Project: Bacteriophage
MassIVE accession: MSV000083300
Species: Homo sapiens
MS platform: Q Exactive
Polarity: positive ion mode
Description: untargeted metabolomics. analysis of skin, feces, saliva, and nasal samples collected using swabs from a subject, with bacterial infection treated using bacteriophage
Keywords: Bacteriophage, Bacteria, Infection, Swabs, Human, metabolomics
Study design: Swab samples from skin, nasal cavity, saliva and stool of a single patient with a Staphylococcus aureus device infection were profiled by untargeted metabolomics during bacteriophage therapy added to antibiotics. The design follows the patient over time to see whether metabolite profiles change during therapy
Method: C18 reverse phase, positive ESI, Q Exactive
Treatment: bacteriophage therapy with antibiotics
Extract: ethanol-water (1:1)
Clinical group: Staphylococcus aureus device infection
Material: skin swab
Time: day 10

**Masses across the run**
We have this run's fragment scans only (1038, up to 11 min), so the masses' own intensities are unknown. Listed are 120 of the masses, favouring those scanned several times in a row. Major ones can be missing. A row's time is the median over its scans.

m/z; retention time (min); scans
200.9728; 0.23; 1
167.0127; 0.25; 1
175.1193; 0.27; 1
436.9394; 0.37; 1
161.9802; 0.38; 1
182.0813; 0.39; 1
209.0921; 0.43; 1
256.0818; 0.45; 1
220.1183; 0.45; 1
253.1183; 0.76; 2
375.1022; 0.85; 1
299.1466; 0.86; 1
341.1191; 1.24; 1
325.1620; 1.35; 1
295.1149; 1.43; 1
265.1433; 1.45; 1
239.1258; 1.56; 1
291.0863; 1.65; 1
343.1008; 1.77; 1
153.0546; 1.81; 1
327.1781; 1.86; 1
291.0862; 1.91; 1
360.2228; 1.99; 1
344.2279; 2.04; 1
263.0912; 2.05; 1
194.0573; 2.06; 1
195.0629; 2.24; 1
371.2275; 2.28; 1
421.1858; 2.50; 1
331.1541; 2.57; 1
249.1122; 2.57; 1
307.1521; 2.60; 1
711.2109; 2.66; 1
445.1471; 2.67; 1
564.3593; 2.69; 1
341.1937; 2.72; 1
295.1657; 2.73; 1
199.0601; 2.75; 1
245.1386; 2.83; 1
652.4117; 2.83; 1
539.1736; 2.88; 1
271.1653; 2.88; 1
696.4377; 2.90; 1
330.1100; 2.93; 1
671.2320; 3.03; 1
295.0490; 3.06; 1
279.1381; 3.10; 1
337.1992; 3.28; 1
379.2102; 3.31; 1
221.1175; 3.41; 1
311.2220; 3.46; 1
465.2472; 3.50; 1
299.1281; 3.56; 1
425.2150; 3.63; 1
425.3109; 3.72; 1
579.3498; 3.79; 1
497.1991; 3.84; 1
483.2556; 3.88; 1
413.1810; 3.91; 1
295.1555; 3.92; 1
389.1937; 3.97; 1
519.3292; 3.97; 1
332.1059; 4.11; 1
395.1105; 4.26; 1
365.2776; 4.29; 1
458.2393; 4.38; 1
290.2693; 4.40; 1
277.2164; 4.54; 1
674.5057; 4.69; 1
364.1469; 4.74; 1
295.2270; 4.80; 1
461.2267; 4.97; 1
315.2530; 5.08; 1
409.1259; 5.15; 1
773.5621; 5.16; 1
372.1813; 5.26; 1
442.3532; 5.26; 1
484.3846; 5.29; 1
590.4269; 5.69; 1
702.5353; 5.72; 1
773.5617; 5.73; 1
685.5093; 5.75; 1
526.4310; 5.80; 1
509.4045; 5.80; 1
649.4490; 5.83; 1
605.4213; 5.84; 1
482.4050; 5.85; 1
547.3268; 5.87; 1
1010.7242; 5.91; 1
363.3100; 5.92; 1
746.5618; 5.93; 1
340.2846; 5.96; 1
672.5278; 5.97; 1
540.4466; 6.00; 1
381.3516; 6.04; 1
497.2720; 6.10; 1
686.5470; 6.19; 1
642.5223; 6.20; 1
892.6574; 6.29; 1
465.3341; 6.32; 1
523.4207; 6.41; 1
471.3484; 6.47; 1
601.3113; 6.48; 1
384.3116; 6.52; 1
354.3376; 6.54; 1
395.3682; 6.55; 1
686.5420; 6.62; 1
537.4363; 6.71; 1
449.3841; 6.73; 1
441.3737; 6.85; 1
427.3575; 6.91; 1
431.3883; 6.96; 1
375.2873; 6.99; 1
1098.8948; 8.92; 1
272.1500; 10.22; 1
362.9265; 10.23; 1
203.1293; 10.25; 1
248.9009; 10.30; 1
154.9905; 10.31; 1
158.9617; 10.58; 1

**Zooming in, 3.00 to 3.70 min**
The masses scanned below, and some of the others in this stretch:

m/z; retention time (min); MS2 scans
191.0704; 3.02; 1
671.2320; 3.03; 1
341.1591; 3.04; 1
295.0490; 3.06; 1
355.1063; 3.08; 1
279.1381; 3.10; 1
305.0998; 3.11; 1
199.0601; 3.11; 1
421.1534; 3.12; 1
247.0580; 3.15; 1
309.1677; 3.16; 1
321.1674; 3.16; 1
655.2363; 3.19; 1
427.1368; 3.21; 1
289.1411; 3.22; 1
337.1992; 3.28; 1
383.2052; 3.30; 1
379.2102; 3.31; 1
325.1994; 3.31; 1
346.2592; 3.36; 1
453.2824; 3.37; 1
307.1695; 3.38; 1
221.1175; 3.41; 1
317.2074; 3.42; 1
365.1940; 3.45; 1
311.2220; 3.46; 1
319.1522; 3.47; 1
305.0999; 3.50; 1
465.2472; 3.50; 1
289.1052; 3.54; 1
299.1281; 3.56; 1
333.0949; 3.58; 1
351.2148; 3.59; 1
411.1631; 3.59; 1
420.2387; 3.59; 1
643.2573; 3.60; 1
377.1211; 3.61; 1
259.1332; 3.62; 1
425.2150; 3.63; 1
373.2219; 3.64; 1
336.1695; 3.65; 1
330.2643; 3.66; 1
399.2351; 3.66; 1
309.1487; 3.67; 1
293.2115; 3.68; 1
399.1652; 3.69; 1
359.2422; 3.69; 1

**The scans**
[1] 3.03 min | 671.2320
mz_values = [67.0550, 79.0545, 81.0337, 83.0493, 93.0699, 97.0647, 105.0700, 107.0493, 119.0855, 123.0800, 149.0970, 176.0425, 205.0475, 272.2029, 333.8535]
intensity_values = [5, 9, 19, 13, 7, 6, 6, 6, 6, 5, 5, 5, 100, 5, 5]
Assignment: By mass alone: 119.0855 C9H11+, 107.0493 C7H7O+, 105.0700 C8H9+, 97.0647 C6H9O+, 93.0699 C7H9+, 83.0493 C5H7O+, 81.0337 C5H5O+, 79.0545 C6H7+. No formula scored well. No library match.

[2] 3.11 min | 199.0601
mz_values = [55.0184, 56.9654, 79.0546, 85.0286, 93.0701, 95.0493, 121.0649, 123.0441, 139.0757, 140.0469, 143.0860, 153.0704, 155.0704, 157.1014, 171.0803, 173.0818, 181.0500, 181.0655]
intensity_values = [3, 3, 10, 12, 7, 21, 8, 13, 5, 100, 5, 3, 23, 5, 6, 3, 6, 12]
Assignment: Likely Syringic acid, COc1cc(C(=O)O)cc(OC)c1O (C9H10O5, [M+H]+). Class: Benzene and substituted derivatives.
Assigned peaks:
- 79.0546: C6H7+
- 85.0286: C4H5O2+
- 93.0701: C7H9+
- 95.0493: C6H7O+
- 121.0649: C8H9O+ (loss of CH2O4)
- 123.0441: C7H7O2+ (loss of C2H4O3)
- 140.0469: C7H8O3+•
- 155.0704: C8H11O3+ (loss of CO2)
- 181.0500: C9H9O4+ (loss of H2O)
Candidates for C9H10O5 [M+H]+, with the chance of each:
- 77% Syringic acid, COc1cc(C(=O)O)cc(OC)c1O
- 23% something else

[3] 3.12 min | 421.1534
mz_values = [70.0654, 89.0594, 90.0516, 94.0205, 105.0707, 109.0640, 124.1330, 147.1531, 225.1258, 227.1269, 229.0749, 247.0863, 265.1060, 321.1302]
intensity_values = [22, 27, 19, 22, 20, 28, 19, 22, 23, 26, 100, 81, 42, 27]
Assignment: By mass alone: 89.0594 C4H9O2+, 70.0654 C4H8N+. Commonly read as 89.0594 (polyethylene glycol unit), 70.0654 (proline immonium), though other structures fit. No formula scored well. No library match.

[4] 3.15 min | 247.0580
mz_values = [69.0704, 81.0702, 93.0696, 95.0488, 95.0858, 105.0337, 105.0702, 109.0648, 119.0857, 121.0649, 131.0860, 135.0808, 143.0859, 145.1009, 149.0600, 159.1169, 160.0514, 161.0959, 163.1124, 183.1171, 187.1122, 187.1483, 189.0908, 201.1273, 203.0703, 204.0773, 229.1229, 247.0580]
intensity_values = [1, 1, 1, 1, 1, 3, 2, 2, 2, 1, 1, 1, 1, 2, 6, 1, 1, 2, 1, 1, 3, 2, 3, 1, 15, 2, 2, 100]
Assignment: By mass alone: 135.0808 C9H11O+, 121.0649 C8H9O+, 119.0857 C9H11+, 109.0648 C7H9O+, 105.0702 C8H9+, 95.0858 C7H11+, 95.0488 C6H7O+, 93.0696 C7H9+, 81.0702 C6H9+, 69.0704 C5H9+. No formula scored well. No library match.

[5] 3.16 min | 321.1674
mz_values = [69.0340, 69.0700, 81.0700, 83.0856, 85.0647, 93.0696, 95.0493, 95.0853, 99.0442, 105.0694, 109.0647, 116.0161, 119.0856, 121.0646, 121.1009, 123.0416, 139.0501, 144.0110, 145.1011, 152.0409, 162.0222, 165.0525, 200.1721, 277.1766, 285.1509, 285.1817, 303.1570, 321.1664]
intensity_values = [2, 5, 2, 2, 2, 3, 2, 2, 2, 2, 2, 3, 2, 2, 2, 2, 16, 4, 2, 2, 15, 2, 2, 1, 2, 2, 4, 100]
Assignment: Ion formula probably C16H26NaO5+. This scan alone may not settle the call.

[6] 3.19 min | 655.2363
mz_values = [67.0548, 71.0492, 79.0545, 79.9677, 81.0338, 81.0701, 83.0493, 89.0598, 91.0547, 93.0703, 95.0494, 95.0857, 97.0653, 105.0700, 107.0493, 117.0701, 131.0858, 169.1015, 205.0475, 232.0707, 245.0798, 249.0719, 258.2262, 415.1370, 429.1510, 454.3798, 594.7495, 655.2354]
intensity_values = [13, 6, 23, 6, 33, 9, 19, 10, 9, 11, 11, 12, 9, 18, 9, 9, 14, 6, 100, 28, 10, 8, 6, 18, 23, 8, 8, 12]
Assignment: Ion C32H40NaO13+, likely [M+Na]+ of C32H40O13; structure open.
Assigned peaks:
- 67.0548: C5H7+
- 71.0492: C4H7O+
- 79.0545: C6H7+
- 81.0338: C5H5O+
- 81.0701: C6H9+
- 83.0493: C5H7O+
- 89.0598: C4H9O2+
- 91.0547: C7H7+
- 93.0703: C7H9+
- 95.0494: C6H7O+
- 95.0857: C7H11+
- 97.0653: C6H9O+
- 105.0700: C8H9+
- 107.0493: C7H7O+
- 117.0701: C9H9+
- 131.0858: C10H11+
- 169.1015: C13H13+
- 205.0475: C9H10NaO4+
- 232.0707: C11H13NaO4+•
- 415.1370: C20H24NaO8+
- 429.1510: C21H26NaO8+
- 655.2354: C32H40NaO13+ (precursor)

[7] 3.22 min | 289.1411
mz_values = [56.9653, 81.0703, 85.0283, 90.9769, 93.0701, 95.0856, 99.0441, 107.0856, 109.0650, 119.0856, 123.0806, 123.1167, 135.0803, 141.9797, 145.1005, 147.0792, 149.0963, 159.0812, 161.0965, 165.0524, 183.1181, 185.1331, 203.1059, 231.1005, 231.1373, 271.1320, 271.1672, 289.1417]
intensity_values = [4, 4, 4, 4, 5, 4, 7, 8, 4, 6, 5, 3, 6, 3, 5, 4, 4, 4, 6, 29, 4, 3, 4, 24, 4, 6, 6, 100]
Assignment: Ion formula probably C15H22NaO4+. This scan alone may not settle the call.
Assigned peaks:
- 81.0703: C6H9+
- 85.0283: C4H5O2+
- 93.0701: C7H9+
- 95.0856: C7H11+
- 99.0441: C5H7O2+
- 107.0856: C8H11+
- 109.0650: C7H9O+
- 119.0856: C9H11+
- 123.0806: C8H11O+
- 123.1167: C9H15+
- 135.0803: C9H11O+
- 145.1005: C11H13+
- 147.0792: C8H12NaO+
- 149.0963: C10H13O+
- 159.0812: C11H11O+
- 161.0965: C11H13O+
- 165.0524: C7H10NaO3+
- 185.1331: C14H17+
- 203.1059: C13H15O2+
- 231.1373: C15H19O2+
- 289.1417: C15H22NaO4+ (precursor)

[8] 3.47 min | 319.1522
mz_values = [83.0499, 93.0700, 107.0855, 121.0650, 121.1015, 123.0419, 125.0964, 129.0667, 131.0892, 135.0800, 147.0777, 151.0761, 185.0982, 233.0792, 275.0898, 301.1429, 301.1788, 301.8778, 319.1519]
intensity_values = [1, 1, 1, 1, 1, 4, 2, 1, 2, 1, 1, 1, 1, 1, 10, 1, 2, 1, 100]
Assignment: Ion formula probably C16H24NaO5+.
Assigned peaks:
- 83.0499: C5H7O+
- 93.0700: C7H9+
- 107.0855: C8H11+
- 121.0650: C8H9O+
- 121.1015: C9H13+
- 123.0419: C5H8NaO2+
- 125.0964: C8H13O+
- 135.0800: C9H11O+
- 147.0777: C8H12NaO+
- 151.0761: C9H11O2+
- 233.0792: C11H14NaO4+ (loss of C5H10O)
- 275.0898: C13H16NaO5+ (loss of C3H8)
- 319.1519: C16H24NaO5+ (precursor)

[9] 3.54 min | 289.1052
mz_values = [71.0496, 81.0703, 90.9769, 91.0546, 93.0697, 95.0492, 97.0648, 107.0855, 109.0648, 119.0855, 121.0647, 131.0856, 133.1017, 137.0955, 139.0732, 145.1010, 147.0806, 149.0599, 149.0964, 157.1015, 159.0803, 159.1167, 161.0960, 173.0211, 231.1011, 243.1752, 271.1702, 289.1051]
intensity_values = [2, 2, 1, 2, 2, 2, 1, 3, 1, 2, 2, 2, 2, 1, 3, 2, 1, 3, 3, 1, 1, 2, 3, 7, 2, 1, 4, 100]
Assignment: Ion C14H18NaO5+, likely [M+Na]+ of C14H18O5; structure open.
Assigned peaks:
- 71.0496: C4H7O+
- 81.0703: C6H9+
- 91.0546: C7H7+
- 93.0697: C7H9+
- 95.0492: C6H7O+
- 97.0648: C6H9O+
- 107.0855: C8H11+
- 109.0648: C7H9O+
- 119.0855: C9H11+
- 121.0647: C8H9O+
- 131.0856: C10H11+
- 133.1017: C10H13+
- 137.0955: C9H13O+
- 139.0732: C6H12NaO2+
- 145.1010: C11H13+
- 147.0806: C10H11O+
- 149.0599: C9H9O2+
- 149.0964: C10H13O+
- 157.1015: C12H13+
- 159.0803: C11H11O+
- 159.1167: C12H15+
- 161.0960: C11H13O+
- 173.0211: C8H6NaO3+
- 231.1011: C14H15O3+
- 289.1051: C14H18NaO5+ (precursor)

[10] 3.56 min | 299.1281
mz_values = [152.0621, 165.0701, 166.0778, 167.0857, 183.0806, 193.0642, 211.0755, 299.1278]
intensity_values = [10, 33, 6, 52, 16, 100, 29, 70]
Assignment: Ion C18H19O4+, likely [M+H]+ of C18H18O4; structure open.
Assigned peaks:
- 152.0621: C12H8+•
- 165.0701: C13H9+
- 167.0857: C13H11+
- 183.0806: C13H11O+
- 193.0642: C14H9O+
- 211.0755: C14H11O2+ (loss of C4H8O2)
- 299.1278: C18H19O4+ (precursor)

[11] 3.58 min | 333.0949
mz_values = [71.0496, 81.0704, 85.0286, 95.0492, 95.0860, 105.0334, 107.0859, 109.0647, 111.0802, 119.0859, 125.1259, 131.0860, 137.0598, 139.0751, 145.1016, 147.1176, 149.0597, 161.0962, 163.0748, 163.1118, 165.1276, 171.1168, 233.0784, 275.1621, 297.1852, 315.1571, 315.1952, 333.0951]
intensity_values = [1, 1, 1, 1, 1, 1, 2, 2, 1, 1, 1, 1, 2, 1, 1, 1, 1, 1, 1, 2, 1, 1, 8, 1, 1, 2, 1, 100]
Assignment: Ion formula probably C15H18NaO7+.
Assigned peaks:
- 71.0496: C4H7O+
- 81.0704: C6H9+
- 85.0286: C4H5O2+
- 95.0492: C6H7O+
- 95.0860: C7H11+
- 105.0334: C7H5O+
- 107.0859: C8H11+
- 109.0647: C7H9O+
- 111.0802: C7H11O+
- 119.0859: C9H11+
- 131.0860: C10H11+
- 137.0598: C8H9O2+
- 139.0751: C8H11O2+
- 145.1016: C11H13+
- 147.1176: C11H15+
- 149.0597: C9H9O2+
- 161.0962: C11H13O+
- 163.0748: C10H11O2+
- 163.1118: C11H15O+
- 165.1276: C11H17O+
- 171.1168: C13H15+
- 233.0784: C11H14NaO4+
- 333.0951: C15H18NaO7+ (precursor)
Candidates for C15H18O7 [M+Na]+, with the chance of each:
- 21% Mellitoxin, C=C(C)C1(O)C2OC(=O)C1C1(O)C3OC3C3(CO3)C1(C)C2O
- 79% something else

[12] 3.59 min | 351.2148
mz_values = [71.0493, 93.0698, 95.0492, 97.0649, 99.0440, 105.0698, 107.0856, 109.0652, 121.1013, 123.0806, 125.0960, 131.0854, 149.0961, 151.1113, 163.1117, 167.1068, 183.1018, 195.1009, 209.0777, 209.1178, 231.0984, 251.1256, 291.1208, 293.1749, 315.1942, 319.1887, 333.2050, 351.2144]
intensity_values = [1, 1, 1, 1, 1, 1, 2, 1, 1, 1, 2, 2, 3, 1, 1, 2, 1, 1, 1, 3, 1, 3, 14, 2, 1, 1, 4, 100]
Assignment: Ion formula probably C18H32NaO5+. Another ion of the same compound would help confirm this.
Assigned peaks:
- 71.0493: C4H7O+
- 93.0698: C7H9+
- 95.0492: C6H7O+
- 97.0649: C6H9O+
- 99.0440: C5H7O2+
- 105.0698: C8H9+
- 107.0856: C8H11+
- 109.0652: C7H9O+
- 121.1013: C9H13+
- 123.0806: C8H11O+
- 125.0960: C8H13O+
- 131.0854: C10H11+
- 149.0961: C10H13O+
- 151.1113: C10H15O+
- 163.1117: C11H15O+
- 167.1068: C10H15O2+
- 183.1018: C10H15O3+
- 195.1009: C11H15O3+
- 209.0777: C9H14NaO4+
- 209.1178: C12H17O3+
- 251.1256: C12H20NaO4+
- 319.1887: C17H28NaO4+ (loss of CH4O)
- 333.2050: C18H30NaO4+ (loss of H2O)
- 351.2144: C18H32NaO5+ (precursor)

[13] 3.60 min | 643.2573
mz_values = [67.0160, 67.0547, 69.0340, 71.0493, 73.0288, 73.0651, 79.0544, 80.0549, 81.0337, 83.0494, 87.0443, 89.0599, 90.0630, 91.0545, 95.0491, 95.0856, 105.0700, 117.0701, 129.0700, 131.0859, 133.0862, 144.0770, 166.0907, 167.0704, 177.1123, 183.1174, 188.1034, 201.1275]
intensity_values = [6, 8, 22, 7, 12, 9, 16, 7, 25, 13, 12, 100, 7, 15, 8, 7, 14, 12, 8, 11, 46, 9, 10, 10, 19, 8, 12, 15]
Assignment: By mass alone: 144.0770 C5H10N3O2+, 133.0862 C6H13O3+, 131.0859 C10H11+, 129.0700 C10H9+, 117.0701 C9H9+, 105.0700 C8H9+, 95.0856 C7H11+, 95.0491 C6H7O+, 91.0545 C7H7+, 89.0599 C4H9O2+, 87.0443 C4H7O2+, 83.0494 C5H7O+, 81.0337 C5H5O+, 79.0544 C6H7+, 73.0651 C4H9O+, 73.0288 C3H5O2+, 71.0493 C4H7O+, 69.0340 C4H5O+, 67.0547 C5H7+. Commonly read as 133.0862 (polyethylene glycol unit), 89.0599 (polyethylene glycol unit), though other structures fit. No formula scored well. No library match.

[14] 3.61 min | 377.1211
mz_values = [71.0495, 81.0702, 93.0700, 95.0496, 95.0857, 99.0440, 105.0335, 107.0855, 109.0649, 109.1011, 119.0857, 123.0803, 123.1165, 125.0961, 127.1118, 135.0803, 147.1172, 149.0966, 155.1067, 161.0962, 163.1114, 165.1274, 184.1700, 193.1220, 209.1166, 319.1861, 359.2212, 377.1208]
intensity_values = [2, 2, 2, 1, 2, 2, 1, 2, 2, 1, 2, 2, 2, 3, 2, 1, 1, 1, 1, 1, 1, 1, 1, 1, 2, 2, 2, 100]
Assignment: Ion formula probably C17H22NaO8+.
Assigned peaks:
- 71.0495: C4H7O+
- 81.0702: C6H9+
- 93.0700: C7H9+
- 95.0496: C6H7O+
- 95.0857: C7H11+
- 99.0440: C5H7O2+
- 105.0335: C7H5O+
- 107.0855: C8H11+
- 109.0649: C7H9O+
- 109.1011: C8H13+
- 119.0857: C9H11+
- 123.0803: C8H11O+
- 123.1165: C9H15+
- 125.0961: C8H13O+
- 127.1118: C8H15O+
- 135.0803: C9H11O+
- 147.1172: C11H15+
- 149.0966: C10H13O+
- 155.1067: C9H15O2+
- 161.0962: C11H13O+
- 163.1114: C11H15O+
- 165.1274: C11H17O+
- 193.1220: C12H17O2+
- 209.1166: C12H17O3+
- 377.1208: C17H22NaO8+ (precursor)

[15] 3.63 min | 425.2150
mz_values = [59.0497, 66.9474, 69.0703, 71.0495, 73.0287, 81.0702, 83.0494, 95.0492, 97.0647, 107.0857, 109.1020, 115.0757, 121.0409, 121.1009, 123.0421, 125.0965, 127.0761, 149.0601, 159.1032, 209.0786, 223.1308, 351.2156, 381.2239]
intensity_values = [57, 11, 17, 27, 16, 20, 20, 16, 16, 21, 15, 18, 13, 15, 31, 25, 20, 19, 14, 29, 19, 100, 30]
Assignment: Mass differences fit C2H2O3 to 351.2156. By mass alone: 127.0761 C7H11O2+, 125.0965 C8H13O+, 121.1009 C9H13+, 115.0757 C6H11O2+, 107.0857 C8H11+, 97.0647 C6H9O+, 95.0492 C6H7O+, 83.0494 C5H7O+, 81.0702 C6H9+, 73.0287 C3H5O2+, 71.0495 C4H7O+, 69.0703 C5H9+, 59.0497 C3H7O+. Ranked ion formulas (unconfirmed): C20H34NaO8+, score 0.25. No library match.

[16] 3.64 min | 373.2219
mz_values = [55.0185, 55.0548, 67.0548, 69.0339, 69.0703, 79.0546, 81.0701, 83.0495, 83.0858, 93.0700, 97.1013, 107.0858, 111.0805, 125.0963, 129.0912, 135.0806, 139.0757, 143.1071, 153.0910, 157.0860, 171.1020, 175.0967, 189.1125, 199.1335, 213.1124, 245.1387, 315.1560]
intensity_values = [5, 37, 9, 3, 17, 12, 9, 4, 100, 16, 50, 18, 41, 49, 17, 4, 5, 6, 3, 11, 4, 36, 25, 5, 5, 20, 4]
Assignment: Ion formula probably C19H33O7+.
Assigned peaks:
- 55.0185: C3H3O+
- 55.0548: C4H7+
- 67.0548: C5H7+
- 69.0703: C5H9+
- 79.0546: C6H7+
- 81.0701: C6H9+
- 83.0858: C6H11+
- 93.0700: C7H9+
- 97.1013: C7H13+
- 107.0858: C8H11+
- 111.0805: C7H11O+
- 125.0963: C8H13O+
- 129.0912: C7H13O2+
- 139.0757: C8H11O2+
- 143.1071: C8H15O2+
- 157.0860: C8H13O3+
- 171.1020: C9H15O3+
- 175.0967: C8H15O4+
- 189.1125: C9H17O4+
- 199.1335: C11H19O3+
- 213.1124: C11H17O4+
- 245.1387: C12H21O5+

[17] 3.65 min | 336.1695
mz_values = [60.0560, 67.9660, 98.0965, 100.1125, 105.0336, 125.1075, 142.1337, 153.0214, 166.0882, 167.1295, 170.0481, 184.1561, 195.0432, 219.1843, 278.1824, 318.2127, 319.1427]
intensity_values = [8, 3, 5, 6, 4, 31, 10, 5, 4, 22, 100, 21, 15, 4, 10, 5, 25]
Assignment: Mass differences fit NH3 to 319.1427. By mass alone: 167.1295 C8H15N4+, 142.1337 C7H16N3+, 125.1075 C7H13N2+, 100.1125 C6H14N+, 98.0965 C6H12N+. Ranked ion formulas (unconfirmed): C12H26N5O4S+, score 0.28. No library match.

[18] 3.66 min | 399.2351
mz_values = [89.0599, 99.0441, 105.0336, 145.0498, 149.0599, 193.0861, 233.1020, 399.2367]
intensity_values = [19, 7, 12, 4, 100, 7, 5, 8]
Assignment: Ion C19H36NaO7+, likely [M+Na]+ of C19H36O7; structure open. This scan alone may not settle the call.
Assigned peaks:
- 89.0599: C4H9O2+
- 99.0441: C5H7O2+
- 105.0336: C7H5O+
- 145.0498: C6H9O4+
- 149.0599: C9H9O2+
- 193.0861: C11H13O3+
- 233.1020: C10H17O6+
- 399.2367: C19H36NaO7+ (precursor)

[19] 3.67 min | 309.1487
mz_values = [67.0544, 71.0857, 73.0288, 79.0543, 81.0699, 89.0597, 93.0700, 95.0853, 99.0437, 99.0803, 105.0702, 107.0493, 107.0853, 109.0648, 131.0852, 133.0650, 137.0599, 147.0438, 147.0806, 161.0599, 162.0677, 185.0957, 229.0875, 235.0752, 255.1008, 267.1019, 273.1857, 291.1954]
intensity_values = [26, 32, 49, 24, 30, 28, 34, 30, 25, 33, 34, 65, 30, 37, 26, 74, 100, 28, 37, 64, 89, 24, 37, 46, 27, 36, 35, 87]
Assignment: Ion formula probably C20H21O3+.
Assigned peaks:
- 67.0544: C5H7+
- 71.0857: C5H11+
- 73.0288: C3H5O2+
- 79.0543: C6H7+
- 81.0699: C6H9+
- 93.0700: C7H9+
- 95.0853: C7H11+
- 99.0437: C5H7O2+
- 99.0803: C6H11O+
- 105.0702: C8H9+
- 107.0493: C7H7O+
- 107.0853: C8H11+
- 109.0648: C7H9O+
- 131.0852: C10H11+
- 133.0650: C9H9O+
- 137.0599: C8H9O2+
- 147.0438: C9H7O2+
- 147.0806: C10H11O+
- 161.0599: C10H9O2+
- 162.0677: C10H10O2+•
- 185.0957: C13H13O+
- 235.0752: C16H11O2+ (loss of C4H10O)
- 267.1019: C17H15O3+ (loss of C3H6)
Candidates for C20H22O4 [M+H-H2O]+, with the chance of each:
- 10% Galeon, COc1cc2ccc1Oc1cc(ccc1O)CCC(=O)CCCC2
- 90% something else

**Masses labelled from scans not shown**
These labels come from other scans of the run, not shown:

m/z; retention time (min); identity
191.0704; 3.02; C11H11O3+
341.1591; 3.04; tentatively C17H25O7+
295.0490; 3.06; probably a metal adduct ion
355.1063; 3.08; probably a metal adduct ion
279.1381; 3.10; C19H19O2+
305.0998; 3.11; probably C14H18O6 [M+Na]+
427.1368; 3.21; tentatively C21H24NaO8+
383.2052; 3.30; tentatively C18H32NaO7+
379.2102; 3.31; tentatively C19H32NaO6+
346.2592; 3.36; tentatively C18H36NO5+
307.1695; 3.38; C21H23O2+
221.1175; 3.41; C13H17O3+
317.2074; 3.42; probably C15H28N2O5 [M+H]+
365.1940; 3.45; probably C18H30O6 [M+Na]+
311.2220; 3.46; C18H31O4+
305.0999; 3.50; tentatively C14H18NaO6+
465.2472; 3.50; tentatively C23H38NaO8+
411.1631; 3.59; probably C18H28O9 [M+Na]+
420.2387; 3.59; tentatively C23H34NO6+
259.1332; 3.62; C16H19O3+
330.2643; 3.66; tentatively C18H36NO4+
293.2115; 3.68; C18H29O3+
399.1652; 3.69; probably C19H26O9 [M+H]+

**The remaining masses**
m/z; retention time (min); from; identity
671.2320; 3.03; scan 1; unknown
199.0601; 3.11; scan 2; likely Syringic acid, C9H10O5 [M+H]+
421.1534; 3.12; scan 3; unknown
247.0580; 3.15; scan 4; unknown
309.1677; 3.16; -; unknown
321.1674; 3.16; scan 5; tentatively C16H26NaO5+
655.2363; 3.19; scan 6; probably C32H40O13 [M+Na]+
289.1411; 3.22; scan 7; tentatively C15H22NaO4+
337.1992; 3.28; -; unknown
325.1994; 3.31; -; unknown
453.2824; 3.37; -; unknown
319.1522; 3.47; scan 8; tentatively C16H24NaO5+
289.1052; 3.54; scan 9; probably C14H18O5 [M+Na]+
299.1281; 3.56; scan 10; probably C18H18O4 [M+H]+
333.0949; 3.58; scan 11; tentatively C15H18NaO7+
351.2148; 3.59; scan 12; tentatively C18H32NaO5+
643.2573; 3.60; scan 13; unknown
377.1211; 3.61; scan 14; tentatively C17H22NaO8+
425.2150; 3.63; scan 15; unknown
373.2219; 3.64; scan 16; tentatively C19H33O7+
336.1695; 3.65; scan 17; unknown
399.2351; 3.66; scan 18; probably C19H36O7 [M+Na]+
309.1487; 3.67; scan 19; tentatively C20H21O3+
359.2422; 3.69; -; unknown